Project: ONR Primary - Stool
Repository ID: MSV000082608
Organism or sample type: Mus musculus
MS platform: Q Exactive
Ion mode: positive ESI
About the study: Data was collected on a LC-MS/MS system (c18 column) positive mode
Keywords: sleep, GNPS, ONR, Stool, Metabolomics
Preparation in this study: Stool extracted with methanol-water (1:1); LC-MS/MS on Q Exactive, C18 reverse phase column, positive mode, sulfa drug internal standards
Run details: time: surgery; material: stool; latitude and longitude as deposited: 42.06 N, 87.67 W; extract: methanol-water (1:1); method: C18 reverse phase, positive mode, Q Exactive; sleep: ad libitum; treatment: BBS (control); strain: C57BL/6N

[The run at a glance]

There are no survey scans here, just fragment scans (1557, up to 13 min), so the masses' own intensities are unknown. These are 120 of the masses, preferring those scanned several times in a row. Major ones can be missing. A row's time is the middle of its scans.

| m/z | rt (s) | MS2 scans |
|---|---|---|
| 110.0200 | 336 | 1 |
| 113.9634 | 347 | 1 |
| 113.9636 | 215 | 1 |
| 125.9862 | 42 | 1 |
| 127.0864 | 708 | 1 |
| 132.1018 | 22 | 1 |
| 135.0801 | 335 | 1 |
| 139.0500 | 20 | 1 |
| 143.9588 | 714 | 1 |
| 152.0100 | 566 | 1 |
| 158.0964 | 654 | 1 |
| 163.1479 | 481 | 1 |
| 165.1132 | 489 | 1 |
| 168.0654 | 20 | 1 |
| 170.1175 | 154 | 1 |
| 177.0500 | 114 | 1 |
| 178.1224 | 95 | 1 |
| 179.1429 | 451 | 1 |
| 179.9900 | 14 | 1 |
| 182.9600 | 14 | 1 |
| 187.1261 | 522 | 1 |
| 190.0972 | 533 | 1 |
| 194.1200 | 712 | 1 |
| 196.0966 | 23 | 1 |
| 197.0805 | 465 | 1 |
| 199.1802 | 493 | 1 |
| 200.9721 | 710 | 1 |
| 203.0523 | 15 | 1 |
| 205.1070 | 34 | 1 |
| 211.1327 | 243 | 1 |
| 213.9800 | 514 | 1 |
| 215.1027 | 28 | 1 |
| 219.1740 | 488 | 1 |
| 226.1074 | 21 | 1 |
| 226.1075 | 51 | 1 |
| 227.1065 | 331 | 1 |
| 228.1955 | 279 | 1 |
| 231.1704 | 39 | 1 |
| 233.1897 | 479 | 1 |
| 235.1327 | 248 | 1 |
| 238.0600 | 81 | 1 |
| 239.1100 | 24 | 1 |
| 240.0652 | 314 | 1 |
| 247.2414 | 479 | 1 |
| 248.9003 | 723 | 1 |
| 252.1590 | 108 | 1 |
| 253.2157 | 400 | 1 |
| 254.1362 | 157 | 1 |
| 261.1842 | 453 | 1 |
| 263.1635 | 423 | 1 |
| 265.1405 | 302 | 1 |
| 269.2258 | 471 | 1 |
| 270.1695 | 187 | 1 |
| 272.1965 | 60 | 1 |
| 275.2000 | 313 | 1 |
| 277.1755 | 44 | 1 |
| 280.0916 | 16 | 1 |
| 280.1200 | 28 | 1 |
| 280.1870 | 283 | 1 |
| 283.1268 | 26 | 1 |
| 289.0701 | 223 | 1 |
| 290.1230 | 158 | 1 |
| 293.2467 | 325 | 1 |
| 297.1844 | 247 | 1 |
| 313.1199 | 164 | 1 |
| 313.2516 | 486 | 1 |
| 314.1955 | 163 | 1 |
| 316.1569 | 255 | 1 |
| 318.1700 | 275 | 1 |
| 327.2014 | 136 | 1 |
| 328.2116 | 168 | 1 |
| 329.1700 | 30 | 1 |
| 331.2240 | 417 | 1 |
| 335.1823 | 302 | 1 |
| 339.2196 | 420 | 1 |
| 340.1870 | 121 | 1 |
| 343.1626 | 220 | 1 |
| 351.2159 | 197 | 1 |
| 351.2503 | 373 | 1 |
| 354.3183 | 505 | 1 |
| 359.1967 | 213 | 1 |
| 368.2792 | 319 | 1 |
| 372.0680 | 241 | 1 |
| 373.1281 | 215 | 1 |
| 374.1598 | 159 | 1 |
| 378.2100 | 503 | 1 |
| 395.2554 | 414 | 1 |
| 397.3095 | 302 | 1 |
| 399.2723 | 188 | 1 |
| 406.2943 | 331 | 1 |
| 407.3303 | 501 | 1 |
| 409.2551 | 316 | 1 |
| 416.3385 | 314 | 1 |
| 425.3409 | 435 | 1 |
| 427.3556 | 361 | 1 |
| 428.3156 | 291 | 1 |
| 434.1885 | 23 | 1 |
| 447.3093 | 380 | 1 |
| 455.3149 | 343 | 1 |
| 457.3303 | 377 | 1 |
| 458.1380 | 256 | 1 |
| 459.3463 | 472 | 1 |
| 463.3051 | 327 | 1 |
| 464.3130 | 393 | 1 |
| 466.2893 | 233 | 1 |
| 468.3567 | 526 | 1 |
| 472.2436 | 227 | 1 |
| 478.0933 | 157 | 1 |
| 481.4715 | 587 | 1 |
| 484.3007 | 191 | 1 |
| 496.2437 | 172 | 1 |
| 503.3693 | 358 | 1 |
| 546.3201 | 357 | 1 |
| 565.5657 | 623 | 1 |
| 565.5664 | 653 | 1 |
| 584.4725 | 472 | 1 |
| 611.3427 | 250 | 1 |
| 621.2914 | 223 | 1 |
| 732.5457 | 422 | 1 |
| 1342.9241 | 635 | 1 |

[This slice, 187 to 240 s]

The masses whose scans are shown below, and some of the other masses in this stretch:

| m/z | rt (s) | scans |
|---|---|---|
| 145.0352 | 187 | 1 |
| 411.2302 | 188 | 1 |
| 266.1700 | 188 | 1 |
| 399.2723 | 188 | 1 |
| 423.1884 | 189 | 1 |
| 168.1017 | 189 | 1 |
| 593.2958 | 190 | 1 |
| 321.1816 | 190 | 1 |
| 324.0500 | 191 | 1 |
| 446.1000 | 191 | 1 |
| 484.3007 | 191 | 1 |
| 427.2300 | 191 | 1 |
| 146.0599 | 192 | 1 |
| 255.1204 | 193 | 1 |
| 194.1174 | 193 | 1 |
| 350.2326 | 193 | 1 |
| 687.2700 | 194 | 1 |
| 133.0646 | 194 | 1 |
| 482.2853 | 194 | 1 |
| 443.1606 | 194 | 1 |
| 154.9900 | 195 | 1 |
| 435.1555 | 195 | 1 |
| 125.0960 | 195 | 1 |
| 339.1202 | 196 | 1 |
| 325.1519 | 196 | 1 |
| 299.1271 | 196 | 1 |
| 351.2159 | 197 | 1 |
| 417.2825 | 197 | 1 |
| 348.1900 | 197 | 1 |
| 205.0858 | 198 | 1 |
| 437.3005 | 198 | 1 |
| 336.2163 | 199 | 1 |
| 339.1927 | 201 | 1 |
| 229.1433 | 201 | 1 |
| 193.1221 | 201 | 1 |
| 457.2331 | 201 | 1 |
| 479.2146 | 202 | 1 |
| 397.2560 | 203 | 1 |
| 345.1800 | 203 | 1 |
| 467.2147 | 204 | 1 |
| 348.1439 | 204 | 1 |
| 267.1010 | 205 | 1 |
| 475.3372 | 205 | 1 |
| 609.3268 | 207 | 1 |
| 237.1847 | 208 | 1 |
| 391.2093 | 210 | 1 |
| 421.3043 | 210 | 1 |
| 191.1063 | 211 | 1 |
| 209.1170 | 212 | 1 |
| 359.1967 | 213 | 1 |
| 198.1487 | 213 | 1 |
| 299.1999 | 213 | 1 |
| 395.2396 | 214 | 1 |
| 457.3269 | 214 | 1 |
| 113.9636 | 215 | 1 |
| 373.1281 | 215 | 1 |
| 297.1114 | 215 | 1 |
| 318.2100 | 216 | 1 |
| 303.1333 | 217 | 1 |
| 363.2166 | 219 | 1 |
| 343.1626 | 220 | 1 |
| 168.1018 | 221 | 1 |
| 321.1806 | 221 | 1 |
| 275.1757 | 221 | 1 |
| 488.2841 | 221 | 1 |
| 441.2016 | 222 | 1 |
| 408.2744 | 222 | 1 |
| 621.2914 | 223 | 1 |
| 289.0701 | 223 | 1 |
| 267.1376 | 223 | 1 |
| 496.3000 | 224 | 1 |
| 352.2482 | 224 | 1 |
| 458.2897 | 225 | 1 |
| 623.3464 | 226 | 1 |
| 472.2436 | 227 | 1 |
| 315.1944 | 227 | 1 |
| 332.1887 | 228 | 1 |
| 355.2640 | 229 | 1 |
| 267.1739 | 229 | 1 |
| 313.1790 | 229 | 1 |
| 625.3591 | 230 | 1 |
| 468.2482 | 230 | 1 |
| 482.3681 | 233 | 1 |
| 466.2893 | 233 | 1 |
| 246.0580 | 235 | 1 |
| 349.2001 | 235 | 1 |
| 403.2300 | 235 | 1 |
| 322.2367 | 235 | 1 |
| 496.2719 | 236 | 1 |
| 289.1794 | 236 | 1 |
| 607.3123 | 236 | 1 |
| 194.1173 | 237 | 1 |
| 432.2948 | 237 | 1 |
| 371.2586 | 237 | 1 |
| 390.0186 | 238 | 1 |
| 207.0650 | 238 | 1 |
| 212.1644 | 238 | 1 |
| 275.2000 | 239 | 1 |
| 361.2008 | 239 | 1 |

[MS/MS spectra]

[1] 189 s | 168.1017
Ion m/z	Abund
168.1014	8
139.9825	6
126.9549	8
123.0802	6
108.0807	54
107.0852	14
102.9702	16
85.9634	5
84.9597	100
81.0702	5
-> Ion formula probably C9H14NO2+. Much of the strong signal is not assigned to this ion.

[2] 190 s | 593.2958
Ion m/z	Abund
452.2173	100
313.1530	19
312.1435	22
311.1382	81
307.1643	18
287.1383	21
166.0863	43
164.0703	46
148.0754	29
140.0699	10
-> Ion C32H41N4O7+, likely [M+H]+ of C32H40N4O7; structure open. Confidence 0.88. Likely class: Tetrapyrroles and derivatives.
Fragment ions:
  140.0699 C7H10NO2+
  148.0754 C9H10NO+
  164.0703 C9H10NO2+
  166.0863 C9H12NO2+
  287.1383 C16H19N2O3+
  307.1643 C16H23N2O4+
  311.1382 C18H19N2O3+
  313.1530 C15H23NO6+•
  452.2173 C25H30N3O5+

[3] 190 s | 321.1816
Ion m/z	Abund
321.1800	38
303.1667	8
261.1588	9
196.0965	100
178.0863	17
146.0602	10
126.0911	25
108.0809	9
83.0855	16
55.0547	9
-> Ion formula probably C17H25N2O4+. Confidence 0.81.
Fragment ions:
  55.0547 C4H7+
  83.0855 C6H11+
  108.0809 C7H10N+
  126.0911 C7H12NO+
  146.0602 C9H8NO+
  178.0863 C10H12NO2+
  196.0965 C10H14NO3+
  261.1588 C15H21N2O2+ (loss of C2H4O2)
  321.1800 C17H25N2O4+ (precursor)

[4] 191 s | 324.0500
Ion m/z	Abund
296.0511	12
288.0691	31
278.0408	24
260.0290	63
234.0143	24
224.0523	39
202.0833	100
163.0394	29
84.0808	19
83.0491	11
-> Fragments with one fitting formula: 84.0808 C5H10N+, 83.0491 C5H7O+. No formula scored well. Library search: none.

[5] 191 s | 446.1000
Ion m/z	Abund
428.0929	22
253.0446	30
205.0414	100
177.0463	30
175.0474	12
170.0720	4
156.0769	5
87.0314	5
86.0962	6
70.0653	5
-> Level 4: C18H14F2N7O5+.
Fragment ions:
  70.0653 C4H8N+
  428.0929 C18H12F2N7O4+ (loss of H2O)

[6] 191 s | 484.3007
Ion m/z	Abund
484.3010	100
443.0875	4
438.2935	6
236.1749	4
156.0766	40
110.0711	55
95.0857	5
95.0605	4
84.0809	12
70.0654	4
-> Ion C24H42N3O7+, likely [M+H]+ of C24H41N3O7; structure open. Confidence 0.79. Likely class: Carboxylic acids and derivatives.
Ranked candidates for C24H41N3O7 [M+H]+:
  CC(CCCCCCCCCC(=O)NC(Cc1cnc[nH]1)C(=O)O)OC1OC(C)C(O)CC1O (in silico), p=0.11
  not listed, p=0.89
Fragment ions:
  70.0654 C4H8N+
  84.0809 C5H10N+
  95.0605 C5H7N2+
  95.0857 C7H11+
  110.0711 C5H8N3+
  156.0766 C6H10N3O2+
  236.1749 C13H22N3O+
  484.3010 C24H42N3O7+ (precursor)

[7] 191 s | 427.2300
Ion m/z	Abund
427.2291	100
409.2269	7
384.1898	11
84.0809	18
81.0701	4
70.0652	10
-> Fragments with one fitting formula: 84.0809 C5H10N+, 81.0701 C6H9+, 70.0652 C4H8N+. No formula scored well. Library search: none.

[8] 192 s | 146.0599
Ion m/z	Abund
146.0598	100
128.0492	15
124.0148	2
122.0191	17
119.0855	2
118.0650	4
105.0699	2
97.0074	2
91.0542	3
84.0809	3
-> Ion formula C9H8NO+; adduct and structure open.

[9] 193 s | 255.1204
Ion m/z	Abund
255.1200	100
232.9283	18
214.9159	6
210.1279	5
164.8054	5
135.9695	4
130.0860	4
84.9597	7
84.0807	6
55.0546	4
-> Reads as inorganic or metal-containing ion. A better scan would help confirm this. Confidence 0.77.

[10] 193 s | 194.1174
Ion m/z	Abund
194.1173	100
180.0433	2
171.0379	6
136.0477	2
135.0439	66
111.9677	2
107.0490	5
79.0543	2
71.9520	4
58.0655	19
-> Tentatively (4-carboxyphenyl)methyl-trimethylazanium, C[N+](C)(C)Cc1ccc(C(=O)O)cc1 or a related isomer (C11H16NO2, [M]+). Confidence 0.52.
Ranked candidates for C11H16NO2 [M]+:
  (4-carboxyphenyl)methyl-trimethylazanium, C[N+](C)(C)Cc1ccc(C(=O)O)cc1, p=0.48
  (3-carboxyphenyl)methyl-trimethylazanium, C[N+](C)(C)Cc1cccc(C(=O)O)c1, p=0.06
  not listed, p=0.46
Fragment ions:
  58.0655 C3H8N+
  107.0490 C7H7O+ (loss of C4H9NO)
  135.0439 C8H7O2+ (loss of C3H9N)
  194.1173 C11H16NO2+ (precursor)

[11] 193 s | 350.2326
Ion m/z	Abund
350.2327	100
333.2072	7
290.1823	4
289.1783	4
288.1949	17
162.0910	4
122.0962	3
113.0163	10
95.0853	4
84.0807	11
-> Ion formula probably C20H32NO4+. A better scan would help confirm this. Confidence 0.87.
Ranked candidates for C20H31NO4 [M+H]+:
  CCCOCc1cc(C(=O)CC)ccc1OCC(O)CN1CCCC1, p=0.14
  CC(=O)OC1C2CC(C)CC34C2CCCN3CCCC4C1OC(C)=O, p=0.03
  not listed, p=0.83
Fragment ions:
  84.0807 C5H10N+
  95.0853 C7H11+
  122.0962 C8H12N+
  162.0910 C10H12NO+
  288.1949 C18H26NO2+ (loss of C2H6O2)
  289.1783 C18H25O3+ (loss of C2H7NO)
  333.2072 C20H29O4+ (loss of NH3)
  350.2327 C20H32NO4+ (precursor)

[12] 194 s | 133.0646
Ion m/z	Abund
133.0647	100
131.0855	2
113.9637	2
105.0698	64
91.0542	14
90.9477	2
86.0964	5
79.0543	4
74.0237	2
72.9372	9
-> Ion formula C9H9O+; adduct and structure open. A better scan would help confirm this. Confidence 0.98.
Ranked candidates:
  indan-2-one, O=C1Cc2ccccc2C1 as [M+H]+, p=0.05
  Phenylacetylcarbinol, CC(=O)C(O)c1ccccc1 as [M+H-H2O]+, p=0.05
  not listed, p=0.90
Fragment ions:
  79.0543 C6H7+ (loss of C3H2O)
  91.0542 C7H7+ (loss of C2H2O)
  105.0698 C8H9+ (loss of CO)
  133.0647 C9H9O+ (precursor)

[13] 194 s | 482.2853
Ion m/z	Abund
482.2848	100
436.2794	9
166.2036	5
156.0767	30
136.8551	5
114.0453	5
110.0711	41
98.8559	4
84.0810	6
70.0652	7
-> Ion C24H40N3O7+, likely [M+H]+ of C24H39N3O7; structure open. A better scan would help confirm this. Confidence 0.74.
Fragment ions:
  70.0652 C4H8N+
  84.0810 C5H10N+
  110.0711 C5H8N3+
  114.0453 C9H6+•
  156.0767 C6H10N3O2+
  436.2794 C23H38N3O5+ (loss of CH2O2)
  482.2848 C24H40N3O7+ (precursor)

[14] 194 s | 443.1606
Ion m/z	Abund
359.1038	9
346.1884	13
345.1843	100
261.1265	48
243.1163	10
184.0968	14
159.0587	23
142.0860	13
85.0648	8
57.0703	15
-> Ion C16H32N2O8PS+, likely [M+H]+ of C16H31N2O8PS; structure open. Confidence 0.89. Likely class: Carboxylic acids and derivatives.
Ranked candidates for C16H31N2O8PS [M+H]+:
  CC(C)CC(=O)SCCNC(=O)CCNC(=O)C(O)C(C)(C)COP(=O)(O)O (in silico), p=0.06
  CCC(C)C(=O)SCCNC(=O)CCNC(=O)C(O)C(C)(C)COP(=O)(O)O (in silico), p=0.04
  CCCCC(=O)SCCNC(=O)CCNC(=O)C(O)C(C)(C)COP(=O)(O)O (in silico), p=0.03
  not listed, p=0.87
Fragment ions:
  57.0703 C4H9+
  85.0648 C5H9O+
  142.0860 C7H12NO2+
  159.0587 C6H11N2OS+
  184.0968 C9H14NO3+
  243.1163 C11H19N2O2S+
  261.1265 C11H21N2O3S+
  345.1843 C16H29N2O4S+ (loss of H3PO4)
  359.1038 C11H24N2O7PS+ (loss of C5H8O)

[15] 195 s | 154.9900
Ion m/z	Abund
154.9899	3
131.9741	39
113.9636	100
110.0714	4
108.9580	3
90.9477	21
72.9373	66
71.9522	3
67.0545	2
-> Reads as inorganic or metal-containing ion. Confidence 0.80.

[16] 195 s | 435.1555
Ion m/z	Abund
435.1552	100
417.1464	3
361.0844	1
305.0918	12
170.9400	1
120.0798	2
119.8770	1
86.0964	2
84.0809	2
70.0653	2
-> Ion C19H28N2NaO6S+, likely [M+Na]+ of C19H28N2O6S; structure open. Confidence 0.87.
Ranked candidates for C19H28N2O6S [M+Na]+:
  CC(C)(CO)C(O)C(=O)NCCC(=O)NCCSC(=O)C(O)c1ccccc1 (in silico), p=0.17
  CC(C)(CO)C(O)C(=O)NCCC(=O)NCCSC(=O)Cc1ccc(O)cc1 (in silico), p=0.05
  not listed, p=0.78
Fragment ions:
  70.0653 C4H8N+
  84.0809 C5H10N+
  86.0964 C5H12N+
  120.0798 C8H10N+
  305.0918 C13H18N2NaO3S+
  417.1464 C19H26N2NaO5S+ (loss of H2O)
  435.1552 C19H28N2NaO6S+ (precursor)

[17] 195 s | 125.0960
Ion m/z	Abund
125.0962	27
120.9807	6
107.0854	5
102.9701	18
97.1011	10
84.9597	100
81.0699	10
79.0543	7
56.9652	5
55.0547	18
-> Ion C8H13O+, likely [M+H]+ of C8H12O; structure open. Much of the strong signal is not assigned to this ion.

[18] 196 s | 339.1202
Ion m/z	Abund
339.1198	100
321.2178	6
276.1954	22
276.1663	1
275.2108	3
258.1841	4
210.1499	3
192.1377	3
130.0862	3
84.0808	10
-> Fragments with one fitting formula: 130.0862 C6H12NO2+, 84.0808 C5H10N+. No formula scored well. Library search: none.

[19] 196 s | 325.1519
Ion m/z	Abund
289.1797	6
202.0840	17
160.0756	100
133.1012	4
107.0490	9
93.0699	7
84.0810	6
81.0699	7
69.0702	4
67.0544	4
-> Fragments with one fitting formula: 107.0490 C7H7O+, 93.0699 C7H9+, 84.0810 C5H10N+, 81.0699 C6H9+. No formula scored well. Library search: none.

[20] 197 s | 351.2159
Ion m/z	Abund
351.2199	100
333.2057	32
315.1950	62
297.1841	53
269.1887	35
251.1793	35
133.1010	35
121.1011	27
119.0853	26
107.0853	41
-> Mass differences fit H2O to 333.2057, 2 H2O to 315.1950, 3 H2O to 297.1841. Fragments with one fitting formula: 133.1010 C10H13+, 121.1011 C9H13+, 119.0853 C9H11+, 107.0853 C8H11+. No formula scored well. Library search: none.

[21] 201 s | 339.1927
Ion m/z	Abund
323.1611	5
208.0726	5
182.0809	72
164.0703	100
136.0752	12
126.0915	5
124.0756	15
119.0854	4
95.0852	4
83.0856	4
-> Fragments with one fitting formula: 126.0915 C7H12NO+, 124.0756 C7H10NO+. No formula scored well. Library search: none.

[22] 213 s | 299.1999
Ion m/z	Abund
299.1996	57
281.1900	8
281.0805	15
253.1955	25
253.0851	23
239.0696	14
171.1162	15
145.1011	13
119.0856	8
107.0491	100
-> Ion formula C20H27O2+; adduct and structure open. Confidence 1.00.
Ranked candidates for C20H28O3 [M+H-H2O]+:
  CC(C)(O)c1ccc2c(c1)CCC1C(C)(C(=O)O)CCCC21C, p=0.20
  not listed, p=0.80
Fragment ions:
  107.0491 C7H7O+
  119.0856 C9H11+
  145.1011 C11H13+
  171.1162 C13H15+
  253.1955 C19H25+ (loss of CH2O2)
  281.1900 C20H25O+ (loss of H2O)
  299.1996 C20H27O2+ (precursor)

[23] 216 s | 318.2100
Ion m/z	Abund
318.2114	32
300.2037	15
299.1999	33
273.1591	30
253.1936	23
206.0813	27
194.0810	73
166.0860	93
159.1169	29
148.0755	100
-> No formula scored well. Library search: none.

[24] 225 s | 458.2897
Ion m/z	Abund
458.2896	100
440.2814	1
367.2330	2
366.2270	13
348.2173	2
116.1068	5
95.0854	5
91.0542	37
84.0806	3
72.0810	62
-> Ion formula probably C27H40NO5+. Confidence 0.82.
Fragment ions:
  72.0810 C4H10N+
  84.0806 C5H10N+
  91.0542 C7H7+
  95.0854 C7H11+
  116.1068 C6H14NO+
  366.2270 C20H32NO5+ (loss of C7H8)
  458.2896 C27H40NO5+ (precursor)

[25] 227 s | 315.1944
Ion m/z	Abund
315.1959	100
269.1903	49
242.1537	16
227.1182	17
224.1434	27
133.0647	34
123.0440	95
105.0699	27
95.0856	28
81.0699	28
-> Ion formula probably C20H27O3+. Confidence 0.82.
Fragment ions:
  81.0699 C6H9+
  95.0856 C7H11+
  105.0699 C8H9+
  123.0440 C7H7O2+
  133.0647 C9H9O+
  269.1903 C19H25O+ (loss of CH2O2)
  315.1959 C20H27O3+ (precursor)

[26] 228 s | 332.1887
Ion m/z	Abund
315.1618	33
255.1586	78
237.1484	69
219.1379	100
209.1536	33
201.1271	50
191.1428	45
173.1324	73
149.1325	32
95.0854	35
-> Ion formula C16H30NO4S+; adduct and structure open. Confidence 0.90.
Fragment ions:
  95.0854 C7H11+
  149.1325 C11H17+
  173.1324 C13H17+
  191.1428 C13H19O+
  201.1271 C14H17O+
  209.1536 C13H21O2+
  219.1379 C14H19O2+
  237.1484 C14H21O3+
  255.1586 C14H23O4+ (loss of C2H7NS)
  315.1618 C16H27O4S+ (loss of NH3)

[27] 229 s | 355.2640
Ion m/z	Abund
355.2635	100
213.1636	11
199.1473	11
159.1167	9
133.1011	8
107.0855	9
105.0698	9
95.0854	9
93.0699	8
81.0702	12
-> Ion formula C24H35O2+; adduct and structure open. Confidence 1.00. Likely class: Steroids and steroid derivatives.
Fragment ions:
  81.0702 C6H9+
  93.0699 C7H9+
  95.0854 C7H11+
  105.0698 C8H9+
  107.0855 C8H11+
  133.1011 C10H13+
  159.1167 C12H15+
  199.1473 C15H19+
  213.1636 C16H21+
  355.2635 C24H35O2+ (precursor)

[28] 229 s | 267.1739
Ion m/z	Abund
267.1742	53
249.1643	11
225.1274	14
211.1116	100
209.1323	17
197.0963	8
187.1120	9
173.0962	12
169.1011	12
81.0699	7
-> Ion formula C19H23O+; adduct and structure open. Confidence 0.99.
Fragment ions:
  81.0699 C6H9+
  169.1011 C13H13+ (loss of C6H10O)
  173.0962 C12H13O+ (loss of C7H10)
  187.1120 C13H15O+ (loss of C6H8)
  197.0963 C14H13O+ (loss of C5H10)
  209.1323 C16H17+ (loss of C3H6O)
  211.1116 C15H15O+ (loss of C4H8)
  225.1274 C16H17O+ (loss of C3H6)
  249.1643 C19H21+ (loss of H2O)
  267.1742 C19H23O+ (precursor)

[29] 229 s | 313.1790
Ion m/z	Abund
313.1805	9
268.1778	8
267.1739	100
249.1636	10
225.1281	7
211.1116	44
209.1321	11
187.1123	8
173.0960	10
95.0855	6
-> Ion formula C20H25O3+; adduct and structure open. Confidence 1.00.
Fragment ions:
  95.0855 C7H11+
  173.0960 C12H13O+
  187.1123 C13H15O+
  209.1321 C16H17+
  211.1116 C15H15O+
  225.1281 C16H17O+ (loss of C4H8O2)
  249.1636 C19H21+ (loss of CH2O2 + H2O)
  267.1739 C19H23O+ (loss of CH2O2)
  313.1805 C20H25O3+ (precursor)

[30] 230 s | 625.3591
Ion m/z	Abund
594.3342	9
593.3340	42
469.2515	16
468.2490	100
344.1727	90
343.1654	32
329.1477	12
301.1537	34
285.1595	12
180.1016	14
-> Ion C34H49N4O7+, likely [M+H]+ of C34H48N4O7; structure open. Confidence 0.98. Likely class: Tetrapyrroles and derivatives.
Fragment ions:
  180.1016 C10H14NO2+
  285.1595 C17H21N2O2+
  301.1537 C17H21N2O3+
  329.1477 C15H23NO7+•
  343.1654 C19H23N2O4+
  344.1727 C19H24N2O4+•
  468.2490 C26H34N3O5+
  593.3340 C33H45N4O6+ (loss of CH4O)

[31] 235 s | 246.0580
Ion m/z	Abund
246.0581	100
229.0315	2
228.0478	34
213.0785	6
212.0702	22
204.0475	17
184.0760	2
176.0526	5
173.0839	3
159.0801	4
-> Ion C13H12NO2S+, likely [M+H]+ of C13H11NO2S; structure open. Confidence 0.99.
Fragment ions:
  159.0801 C11H11O+ (loss of C2HNOS)
  176.0526 C10H10NS+ (loss of C3H2O2)
  184.0760 C12H10NO+ (loss of CH2OS)
  204.0475 C11H10NOS+ (loss of C2H2O)
  212.0702 C13H10NO2+ (loss of H2S)
  213.0785 C13H11NO2+•
  228.0478 C13H10NOS+ (loss of H2O)
  229.0315 C13H9O2S+ (loss of NH3)
  246.0581 C13H12NO2S+ (precursor)

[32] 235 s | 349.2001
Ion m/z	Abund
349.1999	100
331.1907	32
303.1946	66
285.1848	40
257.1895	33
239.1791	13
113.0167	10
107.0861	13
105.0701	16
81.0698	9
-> Ion C20H29O5+, likely [M+H]+ of C20H28O5; structure open. Confidence 0.93.
Ranked candidates for C20H28O5 [M+H]+:
  Gibberellin A53, C=C1CC23CC1(O)CCC2C1(C)CCCC(C)(C(=O)O)C1C3C(=O)O, p=0.14
  C=C1C(=O)OC23CCC4C(C)(C(=O)O)CCCC4(C)C2CCC1(O)C3, p=0.09
  not listed, p=0.77
Fragment ions:
  81.0698 C6H9+
  105.0701 C8H9+
  107.0861 C8H11+
  239.1791 C18H23+
  257.1895 C18H25O+ (loss of C2H4O4)
  285.1848 C19H25O2+ (loss of CH2O2 + H2O)
  303.1946 C19H27O3+ (loss of CH2O2)
  331.1907 C20H27O4+ (loss of H2O)
  349.1999 C20H29O5+ (precursor)

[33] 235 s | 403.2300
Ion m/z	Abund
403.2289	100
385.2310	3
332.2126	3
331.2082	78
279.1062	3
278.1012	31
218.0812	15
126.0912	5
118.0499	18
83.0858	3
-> Ion C18H36NaO8+, likely [M+Na]+ of C18H36O8; structure open. Confidence 0.91. Likely class: Carboxylic acids and derivatives.
Fragment ions:
  83.0858 C6H11+
  331.2082 C15H32NaO6+ (loss of C3H4O2)
  403.2289 C18H36NaO8+ (precursor)

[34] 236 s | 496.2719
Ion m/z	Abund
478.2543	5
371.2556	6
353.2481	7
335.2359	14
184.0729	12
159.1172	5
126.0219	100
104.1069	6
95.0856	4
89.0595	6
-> Ion formula C26H42NO6S+; adduct and structure open. Confidence 1.00. Likely class: Steroids and steroid derivatives.
Fragment ions:
  95.0856 C7H11+
  104.1069 C5H14NO+
  126.0219 C2H8NO3S+
  159.1172 C12H15+
  335.2359 C24H31O+
  353.2481 C24H33O2+

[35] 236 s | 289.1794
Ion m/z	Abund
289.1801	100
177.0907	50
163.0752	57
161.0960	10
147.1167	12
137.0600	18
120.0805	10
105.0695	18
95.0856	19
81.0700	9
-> Precursor ion composition C18H25O3+; no structure assigned.
Fragment ions:
  81.0700 C6H9+
  95.0856 C7H11+
  105.0695 C8H9+
  137.0600 C8H9O2+
  147.1167 C11H15+
  161.0960 C11H13O+
  163.0752 C10H11O2+
  177.0907 C11H13O2+
  289.1801 C18H25O3+ (precursor)

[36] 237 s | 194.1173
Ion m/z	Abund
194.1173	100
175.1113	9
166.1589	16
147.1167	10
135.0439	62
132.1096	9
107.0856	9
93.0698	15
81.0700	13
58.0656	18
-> Ion formula C11H16NO2+; adduct and structure open. Confidence 0.99.
Ranked candidates for C11H16NO2 [M]+:
  (4-carboxyphenyl)methyl-trimethylazanium, C[N+](C)(C)Cc1ccc(C(=O)O)cc1, p=0.08
  (3-carboxyphenyl)methyl-trimethylazanium, C[N+](C)(C)Cc1cccc(C(=O)O)c1, p=0.04
  not listed, p=0.88
Fragment ions:
  58.0656 C3H8N+
  81.0700 C6H9+
  93.0698 C7H9+
  107.0856 C8H11+ (loss of C3H5NO2)
  135.0439 C8H7O2+ (loss of C3H9N)
  194.1173 C11H16NO2+ (precursor)

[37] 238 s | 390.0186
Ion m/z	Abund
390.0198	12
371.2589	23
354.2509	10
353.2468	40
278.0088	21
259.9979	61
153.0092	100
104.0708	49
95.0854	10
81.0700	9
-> Ion C14H13N3NaO5S2+, likely [M+Na]+ of C14H13N3O5S2; structure open. Confidence 0.95. Likely class: Benzothiazines.
Ranked candidates for C14H13N3O5S2 [M+Na]+:
  5'-hydroxymethyl-5'-desmethylmeloxicam, CN1C(C(=O)Nc2ncc(CO)s2)=C(O)c2ccccc2S1(=O)=O, p=0.48
  Cc1cnc(N(O)C(=O)C2=C(O)c3ccccc3S(=O)(=O)N2C)s1, p=0.07
  Cc1cnc(NOC(=O)C2=C(O)c3ccccc3S(=O)(=O)N2C)s1, p=0.03
  not listed, p=0.42
Fragment ions:
  81.0700 C6H9+
  153.0092 C4H6N2NaOS+
  259.9979 C10H7NNaO4S+
  278.0088 C10H9NNaO5S+
  390.0198 C14H13N3NaO5S2+ (precursor)

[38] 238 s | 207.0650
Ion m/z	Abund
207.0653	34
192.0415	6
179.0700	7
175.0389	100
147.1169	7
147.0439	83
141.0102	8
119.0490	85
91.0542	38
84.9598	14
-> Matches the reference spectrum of Sinapic acid. Formula C11H12O5, ion [M+H-H2O]+, structure O(C)c1cc(C=CC(=O)O)cc(OC)c1O. Belongs to Phenylpropanoids and polyketides / Cinnamic acids and derivatives.
Fragment ions:
  91.0542 C7H7+ benzyl/tropylium
  119.0490 C8H7O+ (loss of C3H4O3)
  147.0439 C9H7O2+ coumaroyl acylium
  175.0389 C10H7O3+ (loss of CH4O)
  179.0700 C10H11O3+ (loss of CO)
  207.0653 C11H11O4+ (precursor)

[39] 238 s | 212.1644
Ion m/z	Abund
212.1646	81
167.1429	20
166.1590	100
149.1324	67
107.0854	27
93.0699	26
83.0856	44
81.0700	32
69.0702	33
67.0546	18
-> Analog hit: Dodecanedioic acid | O=C(O)CCCCCCCCCCC(=O)O | [M+H-H2O]+ | delta -0.9840 | +HN -O. That gives C12H22NO2+. Treat the relationship as a lead only.
Fragment ions:
  67.0546 C5H7+
  69.0702 C5H9+
  81.0700 C6H9+
  83.0856 C6H11+
  93.0699 C7H9+
  107.0854 C8H11+
  149.1324 C11H17+ (loss of CH5NO2)
  166.1590 C11H20N+ (loss of CH2O2)
  167.1429 C11H19O+ (loss of CH3NO)
  212.1646 C12H22NO2+ (precursor)

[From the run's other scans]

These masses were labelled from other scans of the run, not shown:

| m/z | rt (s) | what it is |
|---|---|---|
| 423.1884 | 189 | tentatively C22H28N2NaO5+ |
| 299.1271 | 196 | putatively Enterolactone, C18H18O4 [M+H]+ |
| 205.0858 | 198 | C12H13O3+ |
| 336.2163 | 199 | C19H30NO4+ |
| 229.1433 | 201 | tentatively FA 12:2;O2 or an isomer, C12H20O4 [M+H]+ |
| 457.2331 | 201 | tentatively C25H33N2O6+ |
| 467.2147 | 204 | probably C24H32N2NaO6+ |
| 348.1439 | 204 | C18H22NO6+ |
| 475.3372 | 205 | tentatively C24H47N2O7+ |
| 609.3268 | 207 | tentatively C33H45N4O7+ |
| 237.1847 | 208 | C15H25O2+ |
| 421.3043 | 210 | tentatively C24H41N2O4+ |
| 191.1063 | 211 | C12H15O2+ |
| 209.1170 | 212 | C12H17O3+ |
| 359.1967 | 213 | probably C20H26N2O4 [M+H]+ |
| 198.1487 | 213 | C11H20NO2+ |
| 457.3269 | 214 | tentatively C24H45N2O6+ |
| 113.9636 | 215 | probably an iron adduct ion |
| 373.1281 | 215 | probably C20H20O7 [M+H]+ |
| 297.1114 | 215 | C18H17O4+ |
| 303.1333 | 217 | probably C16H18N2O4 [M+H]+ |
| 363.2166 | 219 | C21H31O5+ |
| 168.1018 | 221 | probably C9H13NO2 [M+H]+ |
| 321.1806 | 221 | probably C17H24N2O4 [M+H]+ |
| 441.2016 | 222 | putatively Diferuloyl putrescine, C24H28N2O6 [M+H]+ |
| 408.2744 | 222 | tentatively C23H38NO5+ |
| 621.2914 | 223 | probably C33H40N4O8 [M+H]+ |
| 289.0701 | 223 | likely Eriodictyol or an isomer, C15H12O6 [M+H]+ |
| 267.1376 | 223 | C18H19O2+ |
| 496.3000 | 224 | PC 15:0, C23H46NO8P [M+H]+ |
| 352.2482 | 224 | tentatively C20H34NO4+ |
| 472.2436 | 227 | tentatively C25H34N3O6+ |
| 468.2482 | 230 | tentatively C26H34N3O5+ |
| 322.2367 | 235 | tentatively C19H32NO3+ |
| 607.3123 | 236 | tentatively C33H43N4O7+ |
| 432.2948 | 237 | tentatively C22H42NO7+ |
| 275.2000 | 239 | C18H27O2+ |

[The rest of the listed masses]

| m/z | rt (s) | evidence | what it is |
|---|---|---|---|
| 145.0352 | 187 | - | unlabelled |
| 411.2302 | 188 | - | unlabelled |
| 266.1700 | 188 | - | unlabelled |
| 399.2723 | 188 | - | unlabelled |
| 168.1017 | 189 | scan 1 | tentatively C9H14NO2+ (the spectrum may be mixed) |
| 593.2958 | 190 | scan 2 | probably C32H40N4O7 [M+H]+ |
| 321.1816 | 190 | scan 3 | tentatively C17H25N2O4+ |
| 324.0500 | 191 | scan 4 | unlabelled |
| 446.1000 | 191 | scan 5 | C18H14F2N7O5+ |
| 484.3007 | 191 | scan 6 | probably C24H41N3O7 [M+H]+ |
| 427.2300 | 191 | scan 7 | unlabelled |
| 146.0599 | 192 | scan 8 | probably C9H8NO+ |
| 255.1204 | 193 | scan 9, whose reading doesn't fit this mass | unlabelled |
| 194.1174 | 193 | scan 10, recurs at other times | tentatively (4-carboxyphenyl)methyl-trimethylazanium or an isomer, C11H16NO2 [M]+, usually a lab contaminant (perhaps background, or a peak's tail) |
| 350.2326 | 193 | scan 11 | tentatively C20H32NO4+ |
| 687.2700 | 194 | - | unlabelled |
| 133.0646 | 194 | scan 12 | probably C9H9O+ |
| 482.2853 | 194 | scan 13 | probably C24H39N3O7 [M+H]+ |
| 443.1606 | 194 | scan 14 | probably C16H31N2O8PS [M+H]+ |
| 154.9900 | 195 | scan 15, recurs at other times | probably an inorganic or metal-containing ion (perhaps background, or a peak's tail) |
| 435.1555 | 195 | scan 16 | probably C19H28N2O6S [M+Na]+ |
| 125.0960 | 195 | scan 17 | probably C8H12O [M+H]+ (the spectrum may be mixed) |
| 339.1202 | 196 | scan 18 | unlabelled |
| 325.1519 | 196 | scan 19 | unlabelled |
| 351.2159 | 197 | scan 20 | unlabelled |
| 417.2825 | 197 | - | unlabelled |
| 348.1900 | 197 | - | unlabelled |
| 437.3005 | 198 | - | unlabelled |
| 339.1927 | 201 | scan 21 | unlabelled |
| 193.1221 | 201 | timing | probably [M+H-2H2O]+ of the molecule that gives 229.1433 (tentatively FA 12:2;O2 or an isomer) |
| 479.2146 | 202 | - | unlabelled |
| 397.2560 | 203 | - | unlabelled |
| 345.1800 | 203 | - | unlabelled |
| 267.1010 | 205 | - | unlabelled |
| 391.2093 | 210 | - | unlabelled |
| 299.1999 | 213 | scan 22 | C20H27O2+ |
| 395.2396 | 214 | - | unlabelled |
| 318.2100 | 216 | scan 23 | unlabelled |
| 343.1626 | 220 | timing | probably [M+Na]+ of the molecule that gives 321.1806 (C17H24N2O4) |
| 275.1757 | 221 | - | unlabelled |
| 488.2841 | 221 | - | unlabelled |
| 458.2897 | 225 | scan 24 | tentatively C27H40NO5+ |
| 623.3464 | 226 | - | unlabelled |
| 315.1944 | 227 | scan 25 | tentatively C20H27O3+ |
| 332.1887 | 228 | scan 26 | C16H30NO4S+ |
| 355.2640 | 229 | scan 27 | C24H35O2+ |
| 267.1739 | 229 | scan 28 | C19H23O+ |
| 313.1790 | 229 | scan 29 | C20H25O3+ |
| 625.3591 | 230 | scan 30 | probably C34H48N4O7 [M+H]+ |
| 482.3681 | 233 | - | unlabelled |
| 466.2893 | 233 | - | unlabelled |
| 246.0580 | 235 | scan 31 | probably C13H11NO2S [M+H]+ |
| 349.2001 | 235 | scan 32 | probably C20H28O5 [M+H]+ |
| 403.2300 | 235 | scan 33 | probably C18H36O8 [M+Na]+ |
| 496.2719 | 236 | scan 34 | C26H42NO6S+ |
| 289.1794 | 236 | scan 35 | C18H25O3+ |
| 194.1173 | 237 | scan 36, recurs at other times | C11H16NO2+ (perhaps background, or a peak's tail) |
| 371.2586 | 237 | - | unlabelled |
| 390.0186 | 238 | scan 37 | probably C14H13N3O5S2 [M+Na]+ |
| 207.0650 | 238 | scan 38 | putatively Sinapic acid, C11H12O5 [M+H-H2O]+ |
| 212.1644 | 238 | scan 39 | C12H22NO2+ |
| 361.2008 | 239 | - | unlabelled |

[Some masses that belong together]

- At 201 s, 2 masses probably come from one molecule, tentatively FA 12:2;O2 or an isomer (C12H20O4): 229.1433 [M+H]+ and 193.1221 [M+H-2H2O]+.
- At 221 s, 2 masses probably come from one molecule, C17H24N2O4: 321.1806 [M+H]+ and 343.1626 [M+Na]+.